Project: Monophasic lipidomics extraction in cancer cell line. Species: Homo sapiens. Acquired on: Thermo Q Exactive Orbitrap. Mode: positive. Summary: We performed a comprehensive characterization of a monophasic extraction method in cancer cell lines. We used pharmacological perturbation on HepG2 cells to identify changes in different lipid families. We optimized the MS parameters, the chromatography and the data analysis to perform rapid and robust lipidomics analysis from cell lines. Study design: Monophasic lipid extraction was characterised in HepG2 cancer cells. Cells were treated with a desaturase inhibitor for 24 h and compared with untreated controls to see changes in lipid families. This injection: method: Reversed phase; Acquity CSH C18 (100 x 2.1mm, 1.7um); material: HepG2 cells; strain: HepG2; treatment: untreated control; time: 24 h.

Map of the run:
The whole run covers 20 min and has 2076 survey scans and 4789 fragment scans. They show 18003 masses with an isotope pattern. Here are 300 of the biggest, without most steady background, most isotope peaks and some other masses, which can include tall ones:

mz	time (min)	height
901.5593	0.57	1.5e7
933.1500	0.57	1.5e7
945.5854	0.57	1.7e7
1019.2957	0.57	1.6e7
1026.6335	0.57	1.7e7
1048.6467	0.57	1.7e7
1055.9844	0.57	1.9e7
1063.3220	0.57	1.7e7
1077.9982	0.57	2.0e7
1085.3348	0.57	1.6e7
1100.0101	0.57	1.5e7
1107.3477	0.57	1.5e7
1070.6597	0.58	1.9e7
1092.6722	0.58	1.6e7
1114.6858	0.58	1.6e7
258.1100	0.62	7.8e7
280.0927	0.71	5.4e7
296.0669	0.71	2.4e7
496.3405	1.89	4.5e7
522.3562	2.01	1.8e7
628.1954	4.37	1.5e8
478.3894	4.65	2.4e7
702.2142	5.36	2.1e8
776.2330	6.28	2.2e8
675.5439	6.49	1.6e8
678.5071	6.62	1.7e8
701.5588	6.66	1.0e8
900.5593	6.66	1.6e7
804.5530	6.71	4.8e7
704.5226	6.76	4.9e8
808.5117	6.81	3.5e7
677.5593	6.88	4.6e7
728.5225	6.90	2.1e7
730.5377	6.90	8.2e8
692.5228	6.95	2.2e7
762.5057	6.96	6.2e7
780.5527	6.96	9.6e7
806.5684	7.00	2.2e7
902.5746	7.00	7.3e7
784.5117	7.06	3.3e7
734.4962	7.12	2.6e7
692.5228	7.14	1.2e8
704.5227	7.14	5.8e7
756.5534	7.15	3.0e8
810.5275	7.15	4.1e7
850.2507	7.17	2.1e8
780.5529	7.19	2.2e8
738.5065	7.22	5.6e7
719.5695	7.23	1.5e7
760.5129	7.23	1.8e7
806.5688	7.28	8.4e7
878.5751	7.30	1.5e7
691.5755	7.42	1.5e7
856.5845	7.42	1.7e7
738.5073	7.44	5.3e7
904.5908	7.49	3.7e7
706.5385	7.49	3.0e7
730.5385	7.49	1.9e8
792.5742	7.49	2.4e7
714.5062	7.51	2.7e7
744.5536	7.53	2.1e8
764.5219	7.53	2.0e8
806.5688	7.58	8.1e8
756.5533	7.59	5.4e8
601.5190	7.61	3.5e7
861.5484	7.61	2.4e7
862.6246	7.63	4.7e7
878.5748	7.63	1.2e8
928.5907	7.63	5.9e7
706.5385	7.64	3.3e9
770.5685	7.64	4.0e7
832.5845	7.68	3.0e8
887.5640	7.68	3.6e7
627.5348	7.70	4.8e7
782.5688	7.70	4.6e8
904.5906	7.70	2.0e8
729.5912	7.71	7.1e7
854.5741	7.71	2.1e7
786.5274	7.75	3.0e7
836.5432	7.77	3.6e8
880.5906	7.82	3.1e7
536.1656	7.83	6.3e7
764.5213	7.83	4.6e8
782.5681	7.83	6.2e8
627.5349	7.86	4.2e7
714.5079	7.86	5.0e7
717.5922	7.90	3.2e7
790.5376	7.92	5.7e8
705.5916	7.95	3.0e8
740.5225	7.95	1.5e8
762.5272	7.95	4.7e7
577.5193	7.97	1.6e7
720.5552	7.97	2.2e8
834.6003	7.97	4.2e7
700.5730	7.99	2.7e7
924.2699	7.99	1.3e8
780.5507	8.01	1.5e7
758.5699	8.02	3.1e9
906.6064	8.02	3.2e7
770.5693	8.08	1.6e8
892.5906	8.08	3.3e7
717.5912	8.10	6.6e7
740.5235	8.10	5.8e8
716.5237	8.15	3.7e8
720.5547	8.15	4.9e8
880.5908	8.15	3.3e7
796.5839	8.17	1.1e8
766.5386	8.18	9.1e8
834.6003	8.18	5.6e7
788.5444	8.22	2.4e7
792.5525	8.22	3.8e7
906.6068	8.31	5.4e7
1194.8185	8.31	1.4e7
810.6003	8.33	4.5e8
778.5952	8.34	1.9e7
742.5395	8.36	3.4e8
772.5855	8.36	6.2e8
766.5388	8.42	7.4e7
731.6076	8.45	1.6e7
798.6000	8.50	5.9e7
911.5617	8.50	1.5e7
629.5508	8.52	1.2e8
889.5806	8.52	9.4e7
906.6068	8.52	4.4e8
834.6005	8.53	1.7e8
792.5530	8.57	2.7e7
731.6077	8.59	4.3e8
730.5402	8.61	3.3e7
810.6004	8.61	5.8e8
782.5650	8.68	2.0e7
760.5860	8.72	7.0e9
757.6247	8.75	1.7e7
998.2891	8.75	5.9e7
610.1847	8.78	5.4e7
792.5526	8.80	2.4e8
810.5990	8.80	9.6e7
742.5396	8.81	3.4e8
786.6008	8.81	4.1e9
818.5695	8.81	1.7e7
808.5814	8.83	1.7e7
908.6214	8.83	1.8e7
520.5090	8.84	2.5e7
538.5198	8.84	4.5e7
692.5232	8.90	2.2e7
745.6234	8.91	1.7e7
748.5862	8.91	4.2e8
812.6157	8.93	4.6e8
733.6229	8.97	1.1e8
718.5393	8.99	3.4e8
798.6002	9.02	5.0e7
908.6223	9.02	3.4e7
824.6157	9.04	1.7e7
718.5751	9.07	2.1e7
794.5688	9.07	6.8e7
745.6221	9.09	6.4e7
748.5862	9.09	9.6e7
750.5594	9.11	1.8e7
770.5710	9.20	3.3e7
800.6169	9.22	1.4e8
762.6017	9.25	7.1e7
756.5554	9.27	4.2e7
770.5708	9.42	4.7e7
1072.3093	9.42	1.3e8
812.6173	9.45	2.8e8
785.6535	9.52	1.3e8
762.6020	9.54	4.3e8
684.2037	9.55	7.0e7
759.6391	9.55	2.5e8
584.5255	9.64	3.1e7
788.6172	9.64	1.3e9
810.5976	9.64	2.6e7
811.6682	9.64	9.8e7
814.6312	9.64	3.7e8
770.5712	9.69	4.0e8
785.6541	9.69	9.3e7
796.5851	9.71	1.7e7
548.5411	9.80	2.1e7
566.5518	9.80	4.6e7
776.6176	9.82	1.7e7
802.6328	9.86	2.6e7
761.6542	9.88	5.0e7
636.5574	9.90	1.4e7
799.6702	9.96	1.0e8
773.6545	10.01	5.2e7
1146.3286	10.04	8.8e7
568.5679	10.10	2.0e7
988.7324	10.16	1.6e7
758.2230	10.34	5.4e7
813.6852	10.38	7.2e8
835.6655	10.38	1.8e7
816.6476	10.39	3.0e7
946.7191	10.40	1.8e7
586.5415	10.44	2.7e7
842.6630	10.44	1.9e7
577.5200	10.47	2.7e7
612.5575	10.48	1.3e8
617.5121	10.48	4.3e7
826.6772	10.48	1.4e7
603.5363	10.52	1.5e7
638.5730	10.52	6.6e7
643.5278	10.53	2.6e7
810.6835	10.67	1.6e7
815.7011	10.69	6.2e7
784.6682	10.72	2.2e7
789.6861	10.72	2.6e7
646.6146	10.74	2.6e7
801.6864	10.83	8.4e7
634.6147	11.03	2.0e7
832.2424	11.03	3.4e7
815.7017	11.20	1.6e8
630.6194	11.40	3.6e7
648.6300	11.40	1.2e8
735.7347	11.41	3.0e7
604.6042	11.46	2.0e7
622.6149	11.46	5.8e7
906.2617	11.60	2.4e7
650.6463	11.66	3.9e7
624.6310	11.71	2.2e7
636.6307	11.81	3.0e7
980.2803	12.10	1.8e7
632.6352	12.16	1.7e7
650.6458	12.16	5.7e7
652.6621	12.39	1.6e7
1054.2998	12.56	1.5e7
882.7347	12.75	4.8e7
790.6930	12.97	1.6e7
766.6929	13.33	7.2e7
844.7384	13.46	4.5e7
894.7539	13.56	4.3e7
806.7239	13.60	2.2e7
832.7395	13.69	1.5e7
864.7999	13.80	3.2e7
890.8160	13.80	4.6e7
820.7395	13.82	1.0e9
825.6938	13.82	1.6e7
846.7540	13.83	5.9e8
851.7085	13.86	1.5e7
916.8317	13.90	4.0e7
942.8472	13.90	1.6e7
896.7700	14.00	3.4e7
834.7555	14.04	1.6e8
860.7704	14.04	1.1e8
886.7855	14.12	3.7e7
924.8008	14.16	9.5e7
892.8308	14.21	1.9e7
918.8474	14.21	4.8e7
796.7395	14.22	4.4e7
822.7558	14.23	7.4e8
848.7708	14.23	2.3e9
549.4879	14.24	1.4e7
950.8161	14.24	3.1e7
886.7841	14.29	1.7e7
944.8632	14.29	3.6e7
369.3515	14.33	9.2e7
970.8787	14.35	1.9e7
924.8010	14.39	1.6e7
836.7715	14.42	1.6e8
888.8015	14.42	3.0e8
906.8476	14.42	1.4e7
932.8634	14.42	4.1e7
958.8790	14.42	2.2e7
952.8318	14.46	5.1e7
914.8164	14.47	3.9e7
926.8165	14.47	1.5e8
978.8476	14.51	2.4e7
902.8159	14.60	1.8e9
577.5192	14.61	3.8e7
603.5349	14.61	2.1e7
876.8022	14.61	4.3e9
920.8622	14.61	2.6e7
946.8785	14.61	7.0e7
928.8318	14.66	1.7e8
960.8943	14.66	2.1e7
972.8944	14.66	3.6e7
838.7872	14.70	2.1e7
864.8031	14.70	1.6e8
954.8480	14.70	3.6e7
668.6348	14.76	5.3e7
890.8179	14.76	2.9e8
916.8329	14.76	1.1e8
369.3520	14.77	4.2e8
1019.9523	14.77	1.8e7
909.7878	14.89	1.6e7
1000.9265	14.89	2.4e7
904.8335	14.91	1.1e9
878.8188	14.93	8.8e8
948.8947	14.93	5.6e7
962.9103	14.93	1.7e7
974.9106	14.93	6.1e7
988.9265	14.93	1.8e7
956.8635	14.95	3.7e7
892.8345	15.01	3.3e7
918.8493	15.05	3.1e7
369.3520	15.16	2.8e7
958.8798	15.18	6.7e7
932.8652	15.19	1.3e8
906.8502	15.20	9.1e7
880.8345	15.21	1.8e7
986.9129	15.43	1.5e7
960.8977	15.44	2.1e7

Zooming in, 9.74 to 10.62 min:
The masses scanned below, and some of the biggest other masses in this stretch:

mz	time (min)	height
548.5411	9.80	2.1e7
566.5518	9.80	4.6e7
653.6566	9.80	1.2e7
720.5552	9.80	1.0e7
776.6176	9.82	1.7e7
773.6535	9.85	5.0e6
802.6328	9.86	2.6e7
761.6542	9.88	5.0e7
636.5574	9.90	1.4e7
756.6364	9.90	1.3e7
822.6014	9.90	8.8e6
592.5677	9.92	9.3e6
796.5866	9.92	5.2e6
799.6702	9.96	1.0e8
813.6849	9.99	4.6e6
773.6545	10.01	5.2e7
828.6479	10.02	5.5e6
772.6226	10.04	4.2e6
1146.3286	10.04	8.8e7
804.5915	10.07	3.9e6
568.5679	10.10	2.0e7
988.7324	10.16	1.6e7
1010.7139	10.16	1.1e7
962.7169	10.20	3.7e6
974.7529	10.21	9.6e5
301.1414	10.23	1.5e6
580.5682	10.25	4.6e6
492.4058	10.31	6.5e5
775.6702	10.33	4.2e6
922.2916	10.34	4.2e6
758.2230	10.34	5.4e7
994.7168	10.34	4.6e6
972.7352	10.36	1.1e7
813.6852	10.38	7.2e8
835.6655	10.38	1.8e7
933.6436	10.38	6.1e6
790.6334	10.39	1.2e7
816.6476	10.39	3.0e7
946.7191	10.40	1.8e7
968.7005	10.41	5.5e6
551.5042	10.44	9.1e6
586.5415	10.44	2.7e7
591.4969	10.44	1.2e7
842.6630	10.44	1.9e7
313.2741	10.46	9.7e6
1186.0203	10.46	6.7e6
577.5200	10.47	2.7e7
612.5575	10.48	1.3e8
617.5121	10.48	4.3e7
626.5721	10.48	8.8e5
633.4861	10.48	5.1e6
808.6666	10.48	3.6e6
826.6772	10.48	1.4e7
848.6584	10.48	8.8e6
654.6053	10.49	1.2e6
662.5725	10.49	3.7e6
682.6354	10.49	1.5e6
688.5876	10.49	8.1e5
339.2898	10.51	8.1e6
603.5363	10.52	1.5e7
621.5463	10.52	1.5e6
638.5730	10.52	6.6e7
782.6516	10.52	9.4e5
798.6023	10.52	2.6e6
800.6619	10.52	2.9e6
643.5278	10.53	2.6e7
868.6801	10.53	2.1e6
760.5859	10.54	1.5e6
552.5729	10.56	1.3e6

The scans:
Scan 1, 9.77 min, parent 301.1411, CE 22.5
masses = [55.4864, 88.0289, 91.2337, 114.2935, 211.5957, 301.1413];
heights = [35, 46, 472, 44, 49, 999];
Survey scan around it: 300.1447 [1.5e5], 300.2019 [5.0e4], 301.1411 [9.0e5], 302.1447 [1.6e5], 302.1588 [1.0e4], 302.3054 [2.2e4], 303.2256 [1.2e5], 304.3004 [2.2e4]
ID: The ion is C16H22NaO4+. This ion alone may not settle the call.

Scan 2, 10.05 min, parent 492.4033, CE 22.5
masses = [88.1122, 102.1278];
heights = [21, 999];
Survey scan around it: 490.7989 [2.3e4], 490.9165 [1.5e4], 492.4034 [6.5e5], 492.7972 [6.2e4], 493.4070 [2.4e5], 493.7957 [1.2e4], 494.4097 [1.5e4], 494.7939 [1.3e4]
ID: Tentative composition C30H54NO4+. Estimated probability 0.65.
Annotated peaks: m/z 102.1278 C6H16N+

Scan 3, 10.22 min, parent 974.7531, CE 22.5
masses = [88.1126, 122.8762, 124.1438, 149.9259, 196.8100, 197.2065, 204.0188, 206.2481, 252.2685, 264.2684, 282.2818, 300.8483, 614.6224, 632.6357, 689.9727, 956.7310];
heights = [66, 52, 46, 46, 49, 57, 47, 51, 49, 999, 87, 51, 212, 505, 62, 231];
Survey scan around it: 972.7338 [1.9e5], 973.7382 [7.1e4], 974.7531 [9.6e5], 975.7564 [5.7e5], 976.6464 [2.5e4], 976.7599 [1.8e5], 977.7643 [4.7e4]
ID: Likely formula C54H103NO13 ([M+H]+, ion C54H104NO13+). Estimated probability 0.93. Class: Sphingolipids. A better scan would help confirm this.
Annotated peaks: m/z 632.6357 C42H82NO2+; m/z 614.6224 C42H80NO+; m/z 264.2684 C18H34N+; m/z 252.2685 C17H34N+; m/z 88.1126 C5H14N+

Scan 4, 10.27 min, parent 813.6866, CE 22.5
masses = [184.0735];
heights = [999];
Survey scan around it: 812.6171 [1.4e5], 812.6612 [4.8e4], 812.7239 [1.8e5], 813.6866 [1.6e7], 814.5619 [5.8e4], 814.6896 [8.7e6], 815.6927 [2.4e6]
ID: [M+H]+ of SM 42:2;O2, C47H93N2O6P. Estimated probability 0.99.
Annotated peaks: m/z 184.0735 C5H15NO4P+

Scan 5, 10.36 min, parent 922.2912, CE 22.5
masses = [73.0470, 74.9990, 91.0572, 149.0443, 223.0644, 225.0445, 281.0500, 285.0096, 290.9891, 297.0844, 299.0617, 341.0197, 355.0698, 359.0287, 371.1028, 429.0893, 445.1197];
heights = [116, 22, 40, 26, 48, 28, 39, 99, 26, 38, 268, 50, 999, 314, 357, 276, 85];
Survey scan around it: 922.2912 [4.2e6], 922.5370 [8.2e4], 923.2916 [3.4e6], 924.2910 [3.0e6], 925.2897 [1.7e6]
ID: Likely siloxane background ion. Estimated probability 0.95.

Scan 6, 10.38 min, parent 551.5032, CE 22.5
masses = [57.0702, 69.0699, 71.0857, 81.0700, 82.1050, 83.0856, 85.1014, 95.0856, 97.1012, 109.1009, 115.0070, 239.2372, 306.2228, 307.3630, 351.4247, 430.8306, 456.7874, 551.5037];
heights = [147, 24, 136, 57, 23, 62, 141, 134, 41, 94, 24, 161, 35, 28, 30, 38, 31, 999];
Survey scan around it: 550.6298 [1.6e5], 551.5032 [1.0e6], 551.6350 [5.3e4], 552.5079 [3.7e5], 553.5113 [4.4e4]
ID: Tentative composition C35H67O4+.
Annotated peaks: m/z 551.5037 C35H67O4+ (precursor); m/z 239.2372 C16H31O+; m/z 109.1009 C8H13+; m/z 97.1012 C7H13+; m/z 95.0856 C7H11+; m/z 85.1014 C6H13+; m/z 83.0856 C6H11+; m/z 81.0700 C6H9+; m/z 71.0857 C5H11+; m/z 69.0699 C5H9+; m/z 57.0702 C4H9+

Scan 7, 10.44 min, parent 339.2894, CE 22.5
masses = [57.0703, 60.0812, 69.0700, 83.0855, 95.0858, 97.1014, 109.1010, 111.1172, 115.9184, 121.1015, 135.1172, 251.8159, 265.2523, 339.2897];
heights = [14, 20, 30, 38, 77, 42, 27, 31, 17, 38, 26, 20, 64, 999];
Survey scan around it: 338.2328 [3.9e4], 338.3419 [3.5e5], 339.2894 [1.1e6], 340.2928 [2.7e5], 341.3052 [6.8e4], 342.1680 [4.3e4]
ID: The ion is C21H39O3+. May be an in-source fragment. Estimated probability 1.00.
Annotated peaks: m/z 339.2897 C21H39O3+ (precursor); m/z 265.2523 C18H33O+ (loss of C3H6O2); m/z 135.1172 C10H15+; m/z 121.1015 C9H13+; m/z 111.1172 C8H15+; m/z 109.1010 C8H13+; m/z 97.1014 C7H13+; m/z 95.0858 C7H11+; m/z 83.0855 C6H11+; m/z 69.0700 C5H9+; m/z 57.0703 C4H9+

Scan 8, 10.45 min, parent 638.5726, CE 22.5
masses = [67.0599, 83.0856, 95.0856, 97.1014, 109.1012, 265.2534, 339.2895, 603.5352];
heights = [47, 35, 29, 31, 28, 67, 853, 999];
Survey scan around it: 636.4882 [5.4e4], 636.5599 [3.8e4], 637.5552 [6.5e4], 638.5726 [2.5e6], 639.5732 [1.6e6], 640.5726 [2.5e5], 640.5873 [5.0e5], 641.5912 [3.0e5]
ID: Level 3: DG 18:1_18:1 | C39H72O5 | [M+NH4]+.
Annotated peaks: m/z 603.5352 C39H71O4+ (loss of H2O + NH3); m/z 339.2895 C21H39O3+; m/z 265.2534 C18H33O+

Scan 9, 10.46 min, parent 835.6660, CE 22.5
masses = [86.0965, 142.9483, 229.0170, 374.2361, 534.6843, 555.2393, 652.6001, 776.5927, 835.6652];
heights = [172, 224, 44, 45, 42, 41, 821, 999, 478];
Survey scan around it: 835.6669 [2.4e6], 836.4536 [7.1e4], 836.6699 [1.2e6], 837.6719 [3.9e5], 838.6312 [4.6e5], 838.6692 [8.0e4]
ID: Elutes with scan 4, and the two masses fit one molecule, C47H93N2O6P, as [M+H]+ there and [M+Na]+ here. [M+Na]+ of SM 42:2;O2, C47H93N2O6P. Estimated probability 0.92.
Annotated peaks: m/z 835.6652 C47H93N2NaO6P+ (precursor); m/z 776.5927 C44H84NNaO6P+ (loss of C3H9N); m/z 86.0965 C5H12N+

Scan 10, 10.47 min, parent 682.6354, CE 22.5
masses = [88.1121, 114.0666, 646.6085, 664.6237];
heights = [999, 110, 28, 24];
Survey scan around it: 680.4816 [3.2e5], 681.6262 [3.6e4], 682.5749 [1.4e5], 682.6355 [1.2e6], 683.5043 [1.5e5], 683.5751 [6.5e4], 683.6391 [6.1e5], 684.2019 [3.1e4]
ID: Tentative composition C42H84NO5+. Estimated probability 0.73.
Annotated peaks: m/z 88.1121 C5H14N+

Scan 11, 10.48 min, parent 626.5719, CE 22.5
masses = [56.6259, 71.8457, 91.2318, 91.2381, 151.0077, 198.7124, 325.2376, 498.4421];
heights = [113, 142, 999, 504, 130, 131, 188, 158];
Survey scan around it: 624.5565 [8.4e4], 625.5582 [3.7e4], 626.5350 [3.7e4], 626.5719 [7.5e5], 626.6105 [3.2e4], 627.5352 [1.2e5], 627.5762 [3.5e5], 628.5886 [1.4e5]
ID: Tentative composition C38H76NO5+. A better scan would help confirm this. Some main peaks are unassigned, so the spectrum may be mixed.

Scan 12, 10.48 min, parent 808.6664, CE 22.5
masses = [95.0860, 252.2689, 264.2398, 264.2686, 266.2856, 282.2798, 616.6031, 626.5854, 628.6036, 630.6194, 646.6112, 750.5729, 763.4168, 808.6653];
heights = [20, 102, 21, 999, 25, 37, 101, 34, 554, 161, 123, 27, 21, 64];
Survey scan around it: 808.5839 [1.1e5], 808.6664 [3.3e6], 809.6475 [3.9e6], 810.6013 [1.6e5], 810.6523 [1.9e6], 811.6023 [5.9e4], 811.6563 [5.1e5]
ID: The fragments point to hexosylceramide: HexCer 18:1;O2/24:2, C48H89NO8, [M+H]+.
Annotated peaks: m/z 808.6653 C48H90NO8+ (precursor); m/z 646.6112 C42H80NO3+; m/z 630.6194 C42H80NO2+; m/z 628.6036 C42H78NO2+; m/z 616.6031 C41H78NO2+; m/z 264.2686 C18H34N+; m/z 252.2689 C17H34N+

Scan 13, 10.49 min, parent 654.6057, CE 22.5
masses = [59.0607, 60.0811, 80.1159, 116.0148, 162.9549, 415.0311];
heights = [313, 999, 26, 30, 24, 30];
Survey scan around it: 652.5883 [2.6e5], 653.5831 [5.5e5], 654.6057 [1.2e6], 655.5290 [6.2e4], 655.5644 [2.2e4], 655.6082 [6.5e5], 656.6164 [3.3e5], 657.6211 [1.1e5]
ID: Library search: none. Formula: undetermined. Fragments with one fitting formula: 60.0811 C3H10N+, 59.0607 C2H7N2+.

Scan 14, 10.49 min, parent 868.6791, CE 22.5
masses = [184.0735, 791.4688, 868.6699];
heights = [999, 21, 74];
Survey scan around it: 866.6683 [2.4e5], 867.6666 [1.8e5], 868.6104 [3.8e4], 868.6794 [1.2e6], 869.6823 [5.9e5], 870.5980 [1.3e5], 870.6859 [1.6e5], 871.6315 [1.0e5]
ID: PC 42:3, C50H94NO8P, [M+H]+; phosphatidylcholine by its class-specific fragments.
Annotated peaks: m/z 868.6699 C50H95NO8P+ (precursor); m/z 184.0735 C5H15NO4P+

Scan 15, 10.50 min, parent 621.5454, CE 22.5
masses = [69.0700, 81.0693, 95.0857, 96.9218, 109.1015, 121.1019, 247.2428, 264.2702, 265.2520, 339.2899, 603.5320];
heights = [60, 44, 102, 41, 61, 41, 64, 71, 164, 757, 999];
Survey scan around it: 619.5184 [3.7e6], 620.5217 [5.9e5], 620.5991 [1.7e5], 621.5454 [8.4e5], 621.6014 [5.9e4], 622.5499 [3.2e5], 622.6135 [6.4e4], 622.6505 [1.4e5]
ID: Appears at about the same time as scan 8, and together they fit one molecule, C39H72O5, as [M+NH4]+ there and [M+H]+ here. The ion is then C39H73O5+.
Annotated peaks: m/z 603.5320 C39H71O4+ (loss of H2O); m/z 339.2899 C21H39O3+; m/z 265.2520 C18H33O+; m/z 247.2428 C18H31+; m/z 121.1019 C9H13+; m/z 109.1015 C8H13+; m/z 95.0857 C7H11+; m/z 81.0693 C6H9+; m/z 69.0700 C5H9+

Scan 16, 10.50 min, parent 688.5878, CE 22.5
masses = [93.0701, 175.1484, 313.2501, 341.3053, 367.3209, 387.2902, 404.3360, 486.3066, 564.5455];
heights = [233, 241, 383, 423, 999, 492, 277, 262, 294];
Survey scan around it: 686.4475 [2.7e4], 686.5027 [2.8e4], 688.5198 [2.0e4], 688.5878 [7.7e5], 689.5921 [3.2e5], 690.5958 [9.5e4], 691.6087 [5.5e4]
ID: Tentative composition C43H78NO5+. Estimated probability 0.81.
Annotated peaks: m/z 404.3360 C22H46NO5+; m/z 387.2902 C25H39O3+; m/z 367.3209 C23H43O3+; m/z 341.3053 C21H41O3+; m/z 175.1484 C13H19+; m/z 93.0701 C7H9+

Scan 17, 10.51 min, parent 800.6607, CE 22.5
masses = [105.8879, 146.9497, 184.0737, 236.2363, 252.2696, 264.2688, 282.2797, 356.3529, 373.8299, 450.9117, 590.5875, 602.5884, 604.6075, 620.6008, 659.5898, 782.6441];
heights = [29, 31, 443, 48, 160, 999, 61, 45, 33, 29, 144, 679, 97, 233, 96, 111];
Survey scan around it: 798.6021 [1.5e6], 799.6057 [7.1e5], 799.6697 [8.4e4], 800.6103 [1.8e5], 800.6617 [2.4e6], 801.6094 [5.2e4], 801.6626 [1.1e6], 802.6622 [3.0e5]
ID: C46H89NO9, seen as [M+H]+: HexCer 40:1;O3.
Annotated peaks: m/z 620.6008 C40H78NO3+; m/z 602.5884 C40H76NO2+; m/z 590.5875 C39H76NO2+; m/z 264.2688 C18H34N+

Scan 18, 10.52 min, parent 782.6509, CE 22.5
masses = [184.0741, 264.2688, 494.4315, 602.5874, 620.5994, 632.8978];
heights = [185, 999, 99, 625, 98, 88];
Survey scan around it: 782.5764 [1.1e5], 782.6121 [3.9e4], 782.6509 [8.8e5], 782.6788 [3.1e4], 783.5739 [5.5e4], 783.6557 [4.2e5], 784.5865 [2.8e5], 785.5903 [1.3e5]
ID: Elutes with scan 17, and together they fit one molecule, C46H89NO9, as [M+H]+ there and [M+H-H2O]+ here. Without that clue: [M+H]+ of HexCer 18:1;O2/22:1, C46H87NO8 (rule-based lipid annotation). Double-bond positions are not determined.
Annotated peaks: m/z 620.5994 C40H78NO3+; m/z 602.5874 C40H76NO2+; m/z 264.2688 C18H34N+

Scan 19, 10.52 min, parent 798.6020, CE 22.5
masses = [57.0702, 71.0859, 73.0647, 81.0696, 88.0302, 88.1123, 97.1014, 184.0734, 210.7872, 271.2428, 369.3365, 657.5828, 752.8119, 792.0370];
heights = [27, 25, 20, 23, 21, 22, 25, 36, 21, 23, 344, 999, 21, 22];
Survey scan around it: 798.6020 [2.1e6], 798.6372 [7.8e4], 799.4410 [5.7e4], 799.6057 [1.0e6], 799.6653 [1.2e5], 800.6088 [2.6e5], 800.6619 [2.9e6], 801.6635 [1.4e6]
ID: [M+H]+ of PE 40:3, C45H84NO8P (rule-based lipid annotation).
Annotated peaks: m/z 657.5828 C43H77O4+; m/z 369.3365 C23H45O3+

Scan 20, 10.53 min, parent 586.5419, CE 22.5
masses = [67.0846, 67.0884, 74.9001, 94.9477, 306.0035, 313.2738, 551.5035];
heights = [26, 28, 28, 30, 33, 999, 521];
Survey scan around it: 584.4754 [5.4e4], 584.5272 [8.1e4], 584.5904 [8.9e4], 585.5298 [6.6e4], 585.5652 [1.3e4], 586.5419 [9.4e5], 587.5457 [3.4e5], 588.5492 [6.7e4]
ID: DG 16:0_16:0, C35H68O5, [M+NH4]+; diacylglycerol by its class-specific fragments.
Annotated peaks: m/z 551.5035 C35H67O4+ (loss of H2O + NH3); m/z 313.2738 C19H37O3+

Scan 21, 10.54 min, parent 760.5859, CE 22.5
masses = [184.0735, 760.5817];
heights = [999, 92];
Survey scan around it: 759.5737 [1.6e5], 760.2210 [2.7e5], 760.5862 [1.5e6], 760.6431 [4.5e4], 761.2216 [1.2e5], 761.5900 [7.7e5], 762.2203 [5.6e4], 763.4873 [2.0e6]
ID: Fragments are those of a phosphatidylcholine. Mass fits PC 34:1, C42H82NO8P, as [M+H]+.
Annotated peaks: m/z 760.5817 C42H83NO8P+ (precursor); m/z 184.0735 C5H15NO4P+

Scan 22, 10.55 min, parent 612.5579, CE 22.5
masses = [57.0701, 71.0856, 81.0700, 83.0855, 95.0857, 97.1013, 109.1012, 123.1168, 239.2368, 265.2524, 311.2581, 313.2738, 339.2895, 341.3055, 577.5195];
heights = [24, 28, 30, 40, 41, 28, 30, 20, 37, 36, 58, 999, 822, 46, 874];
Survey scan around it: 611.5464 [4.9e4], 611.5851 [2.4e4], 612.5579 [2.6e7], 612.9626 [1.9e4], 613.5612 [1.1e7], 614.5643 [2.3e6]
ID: [M+NH4]+ of DG 16:0_18:1, C37H70O5 (rule-based lipid annotation).
Annotated peaks: m/z 577.5195 C37H69O4+ (loss of H2O + NH3); m/z 341.3055 C21H41O3+; m/z 339.2895 C21H39O3+; m/z 313.2738 C19H37O3+; m/z 311.2581 C19H35O3+; m/z 95.0857 C7H11+; m/z 83.0855 C6H11+

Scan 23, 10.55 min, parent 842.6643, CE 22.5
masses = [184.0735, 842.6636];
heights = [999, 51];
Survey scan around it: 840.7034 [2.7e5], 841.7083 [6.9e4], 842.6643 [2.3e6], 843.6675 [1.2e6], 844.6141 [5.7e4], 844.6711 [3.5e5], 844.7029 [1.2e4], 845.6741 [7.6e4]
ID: Likely formula C48H92NO8P ([M+H]+, ion C48H93NO8P+). Estimated probability 0.98. Class: Glycerophospholipids.
Annotated peaks: m/z 842.6636 C48H93NO8P+ (precursor); m/z 184.0735 C5H15NO4P+

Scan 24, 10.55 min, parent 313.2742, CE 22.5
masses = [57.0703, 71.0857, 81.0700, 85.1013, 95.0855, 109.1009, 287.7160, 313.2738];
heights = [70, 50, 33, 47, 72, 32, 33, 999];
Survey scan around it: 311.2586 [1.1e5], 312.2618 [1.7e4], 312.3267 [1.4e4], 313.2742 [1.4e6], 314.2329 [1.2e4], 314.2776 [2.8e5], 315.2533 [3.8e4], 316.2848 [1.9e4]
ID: Comes out with scan 20, which has this ion among its fragments, so it may be a piece formed before the scan. Going by this scan only: The ion is C19H37O3+. May be an in-source fragment. Estimated probability 1.00.
Annotated peaks: m/z 313.2738 C19H37O3+ (precursor); m/z 109.1009 C8H13+; m/z 95.0855 C7H11+; m/z 85.1013 C6H13+; m/z 81.0700 C6H9+; m/z 71.0857 C5H11+; m/z 57.0703 C4H9+

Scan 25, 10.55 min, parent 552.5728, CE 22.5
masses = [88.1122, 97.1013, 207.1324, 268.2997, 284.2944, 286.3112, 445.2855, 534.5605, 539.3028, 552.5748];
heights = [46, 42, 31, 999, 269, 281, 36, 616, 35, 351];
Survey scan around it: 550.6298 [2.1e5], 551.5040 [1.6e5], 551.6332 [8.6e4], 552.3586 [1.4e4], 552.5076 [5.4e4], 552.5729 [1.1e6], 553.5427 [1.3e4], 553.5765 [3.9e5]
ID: Likely formula C36H73NO2 ([M+H]+, ion C36H74NO2+). Estimated probability 0.97.
Annotated peaks: m/z 552.5748 C36H74NO2+ (precursor); m/z 534.5605 C36H72NO+ (loss of H2O); m/z 286.3112 C18H40NO+; m/z 284.2944 C18H38NO+; m/z 268.2997 C18H38N+; m/z 97.1013 C7H13+; m/z 88.1122 C5H14N+

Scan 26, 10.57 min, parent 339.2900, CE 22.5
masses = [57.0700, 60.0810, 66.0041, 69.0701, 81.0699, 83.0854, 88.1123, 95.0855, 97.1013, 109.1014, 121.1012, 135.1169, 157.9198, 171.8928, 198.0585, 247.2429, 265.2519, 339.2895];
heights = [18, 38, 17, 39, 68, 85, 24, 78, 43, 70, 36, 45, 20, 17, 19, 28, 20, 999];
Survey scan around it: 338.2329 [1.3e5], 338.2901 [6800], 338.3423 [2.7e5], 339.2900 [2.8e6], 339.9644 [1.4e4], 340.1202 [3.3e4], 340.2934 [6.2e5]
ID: Comes out with scan 8, which has this ion among its fragments, so it may be a piece broken off in the ion source. Without that clue: The ion is C21H39O3+. Estimated probability 1.00. Class: Glycerolipids. May be an in-source fragment.
Annotated peaks: m/z 339.2895 C21H39O3+ (precursor); m/z 265.2519 C18H33O+ (loss of C3H6O2); m/z 247.2429 C18H31+ (loss of C3H8O3); m/z 135.1169 C10H15+; m/z 121.1012 C9H13+; m/z 109.1014 C8H13+; m/z 97.1013 C7H13+; m/z 95.0855 C7H11+; m/z 83.0854 C6H11+; m/z 81.0699 C6H9+; m/z 69.0701 C5H9+; m/z 57.0700 C4H9+

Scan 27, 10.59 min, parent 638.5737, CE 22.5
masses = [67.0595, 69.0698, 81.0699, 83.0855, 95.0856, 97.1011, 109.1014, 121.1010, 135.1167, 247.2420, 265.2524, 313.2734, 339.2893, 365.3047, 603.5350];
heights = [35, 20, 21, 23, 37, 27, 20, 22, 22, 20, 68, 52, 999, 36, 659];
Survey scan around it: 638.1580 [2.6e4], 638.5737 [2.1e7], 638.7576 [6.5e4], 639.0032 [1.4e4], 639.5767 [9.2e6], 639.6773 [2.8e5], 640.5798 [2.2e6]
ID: Fragments are those of a diacylglycerol. Mass fits DG 18:1_18:1, C39H72O5, as [M+NH4]+.
Annotated peaks: m/z 603.5350 C39H71O4+ (loss of H2O + NH3); m/z 339.2893 C21H39O3+; m/z 313.2734 C19H37O3+; m/z 265.2524 C18H33O+

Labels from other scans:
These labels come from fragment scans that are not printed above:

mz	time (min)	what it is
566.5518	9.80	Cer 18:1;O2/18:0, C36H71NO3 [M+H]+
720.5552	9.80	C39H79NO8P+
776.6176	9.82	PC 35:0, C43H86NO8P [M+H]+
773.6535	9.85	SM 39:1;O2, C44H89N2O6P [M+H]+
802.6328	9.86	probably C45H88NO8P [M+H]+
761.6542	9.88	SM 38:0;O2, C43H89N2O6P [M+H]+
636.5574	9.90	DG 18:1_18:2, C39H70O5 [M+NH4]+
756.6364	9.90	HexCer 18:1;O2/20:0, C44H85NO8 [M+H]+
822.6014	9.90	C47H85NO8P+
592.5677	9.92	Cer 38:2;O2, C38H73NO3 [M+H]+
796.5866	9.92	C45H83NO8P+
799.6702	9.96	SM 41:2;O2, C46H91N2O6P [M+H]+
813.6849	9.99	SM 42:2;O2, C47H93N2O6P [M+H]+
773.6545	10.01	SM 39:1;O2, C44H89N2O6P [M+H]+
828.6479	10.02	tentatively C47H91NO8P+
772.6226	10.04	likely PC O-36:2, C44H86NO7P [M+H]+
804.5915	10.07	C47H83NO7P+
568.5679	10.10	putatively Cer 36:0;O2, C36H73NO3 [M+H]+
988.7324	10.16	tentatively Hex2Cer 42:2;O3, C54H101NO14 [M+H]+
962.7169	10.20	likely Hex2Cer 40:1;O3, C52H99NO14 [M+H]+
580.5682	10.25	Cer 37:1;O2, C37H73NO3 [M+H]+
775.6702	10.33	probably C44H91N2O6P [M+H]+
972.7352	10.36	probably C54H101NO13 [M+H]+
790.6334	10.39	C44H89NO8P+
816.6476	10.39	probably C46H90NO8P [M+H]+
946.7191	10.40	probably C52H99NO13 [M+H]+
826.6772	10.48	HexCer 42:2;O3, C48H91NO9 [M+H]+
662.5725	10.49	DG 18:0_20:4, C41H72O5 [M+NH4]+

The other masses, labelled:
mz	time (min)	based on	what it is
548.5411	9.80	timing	probably [M+H-H2O]+ of the molecule that gives 566.5518 (Cer 18:1;O2/18:0)
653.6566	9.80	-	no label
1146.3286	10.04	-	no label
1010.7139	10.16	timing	probably [M+Na]+ of the molecule that gives 988.7324 (tentatively Hex2Cer 42:2;O3)
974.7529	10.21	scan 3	probably C54H103NO13 [M+H]+
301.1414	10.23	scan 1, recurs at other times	probably C16H22NaO4+ (perhaps background, or a peak's tail)
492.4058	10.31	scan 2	tentatively C30H54NO4+
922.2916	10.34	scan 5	probably a siloxane background ion
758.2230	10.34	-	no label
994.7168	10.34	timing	probably [M+Na]+ of the molecule that gives 972.7352 (C54H101NO13)
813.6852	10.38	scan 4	SM 42:2;O2, C47H93N2O6P [M+H]+
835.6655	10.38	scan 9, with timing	probably [M+Na]+ of the molecule that gives 813.6852 (SM 42:2;O2)
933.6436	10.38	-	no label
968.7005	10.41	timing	probably [M+Na]+ of the molecule that gives 946.7191 (C52H99NO13)
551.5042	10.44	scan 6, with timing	C35H67O4+, probably an in-source fragment of the molecule that gives 586.5415 (DG 16:0_16:0)
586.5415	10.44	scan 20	DG 16:0_16:0, C35H68O5 [M+NH4]+
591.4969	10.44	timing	probably [M+Na]+ of the molecule that gives 586.5415 (DG 16:0_16:0)
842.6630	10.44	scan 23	probably C48H92NO8P [M+H]+
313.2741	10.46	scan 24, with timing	C19H37O3+, probably an in-source fragment of the molecule that gives 612.5575 (DG 16:0_18:1)
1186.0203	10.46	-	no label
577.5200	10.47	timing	probably [M+H-H2O]+ of the molecule that gives 612.5575 (DG 16:0_18:1)
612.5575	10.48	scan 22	DG 16:0_18:1, C37H70O5 [M+NH4]+
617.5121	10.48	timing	probably [M+Na]+ of the molecule that gives 612.5575 (DG 16:0_18:1)
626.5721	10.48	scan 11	tentatively C38H76NO5+ (the spectrum may be mixed)
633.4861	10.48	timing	probably [M+K]+ of the molecule that gives 612.5575 (DG 16:0_18:1)
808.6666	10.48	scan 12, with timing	HexCer 18:1;O2/24:2, C48H89NO8 [M+H]+, though it may just be [M+H-H2O]+ of the molecule that gives 826.6772 (HexCer 42:2;O3)
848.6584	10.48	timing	probably [M+Na]+ of the molecule that gives 826.6772 (HexCer 42:2;O3)
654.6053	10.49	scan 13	no label
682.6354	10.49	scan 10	tentatively C42H84NO5+
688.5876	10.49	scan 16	tentatively C43H78NO5+
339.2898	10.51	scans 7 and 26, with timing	C21H39O3+, probably an in-source fragment of the molecule that gives 638.5730 (DG 18:1_18:1)
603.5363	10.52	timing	probably [M+H-H2O]+ of the molecule that gives 638.5730 (DG 18:1_18:1)
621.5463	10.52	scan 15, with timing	probably [M+H]+ of the molecule that gives 638.5730 (DG 18:1_18:1)
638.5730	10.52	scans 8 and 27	DG 18:1_18:1, C39H72O5 [M+NH4]+
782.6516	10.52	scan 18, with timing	HexCer 18:1;O2/22:1, C46H87NO8 [M+H]+, though it may just be [M+H-H2O]+ of the molecule that gives 800.6619 (putatively HexCer 40:1;O3)
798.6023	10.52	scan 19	PE 40:3, C45H84NO8P [M+H]+
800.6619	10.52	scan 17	putatively HexCer 40:1;O3, C46H89NO9 [M+H]+
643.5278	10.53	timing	probably [M+Na]+ of the molecule that gives 638.5730 (DG 18:1_18:1)
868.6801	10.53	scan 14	PC 42:3, C50H94NO8P [M+H]+
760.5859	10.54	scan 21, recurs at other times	PC 34:1, C42H82NO8P [M+H]+ (perhaps background, or a peak's tail)
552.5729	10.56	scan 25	probably C36H73NO2 [M+H]+

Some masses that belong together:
- At 9.80 min, 2 masses probably come from one molecule, Cer 18:1;O2/18:0 (C36H71NO3): 566.5518 [M+H]+ and 548.5411 [M+H-H2O]+.
- At 10.16 min, 2 masses probably come from one molecule, tentatively Hex2Cer 42:2;O3 (C54H101NO14): 988.7324 [M+H]+ and 1010.7139 [M+Na]+.
- At 10.36 min, 2 masses probably come from one molecule, C54H101NO13: 972.7352 [M+H]+ and 994.7168 [M+Na]+.
- At 10.38 min, 2 masses probably come from one molecule, SM 42:2;O2 (C47H93N2O6P): 813.6852 [M+H]+ and 835.6655 [M+Na]+.
- At 10.40 min, 2 masses probably come from one molecule, C52H99NO13: 946.7191 [M+H]+ and 968.7005 [M+Na]+.
- At 10.44 min, 3 masses probably come from one molecule, DG 16:0_16:0 (C35H68O5): 586.5415 [M+NH4]+, 591.4969 [M+Na]+ and 551.5042 fragment.
- At 10.48 min, 5 masses probably come from one molecule, DG 16:0_18:1 (C37H70O5): 612.5575 [M+NH4]+, 617.5121 [M+Na]+, 633.4861 [M+K]+, 577.5200 [M+H-H2O]+ and 313.2741 fragment.
- At 10.48 min, 2 masses probably come from one molecule, HexCer 42:2;O3 (C48H91NO9): 826.6772 [M+H]+ and 848.6584 [M+Na]+.
- At 10.52 min, 5 masses probably come from one molecule, DG 18:1_18:1 (C39H72O5): 638.5730 [M+NH4]+, 621.5463 [M+H]+, 643.5278 [M+Na]+, 603.5363 [M+H-H2O]+ and 339.2898 fragment.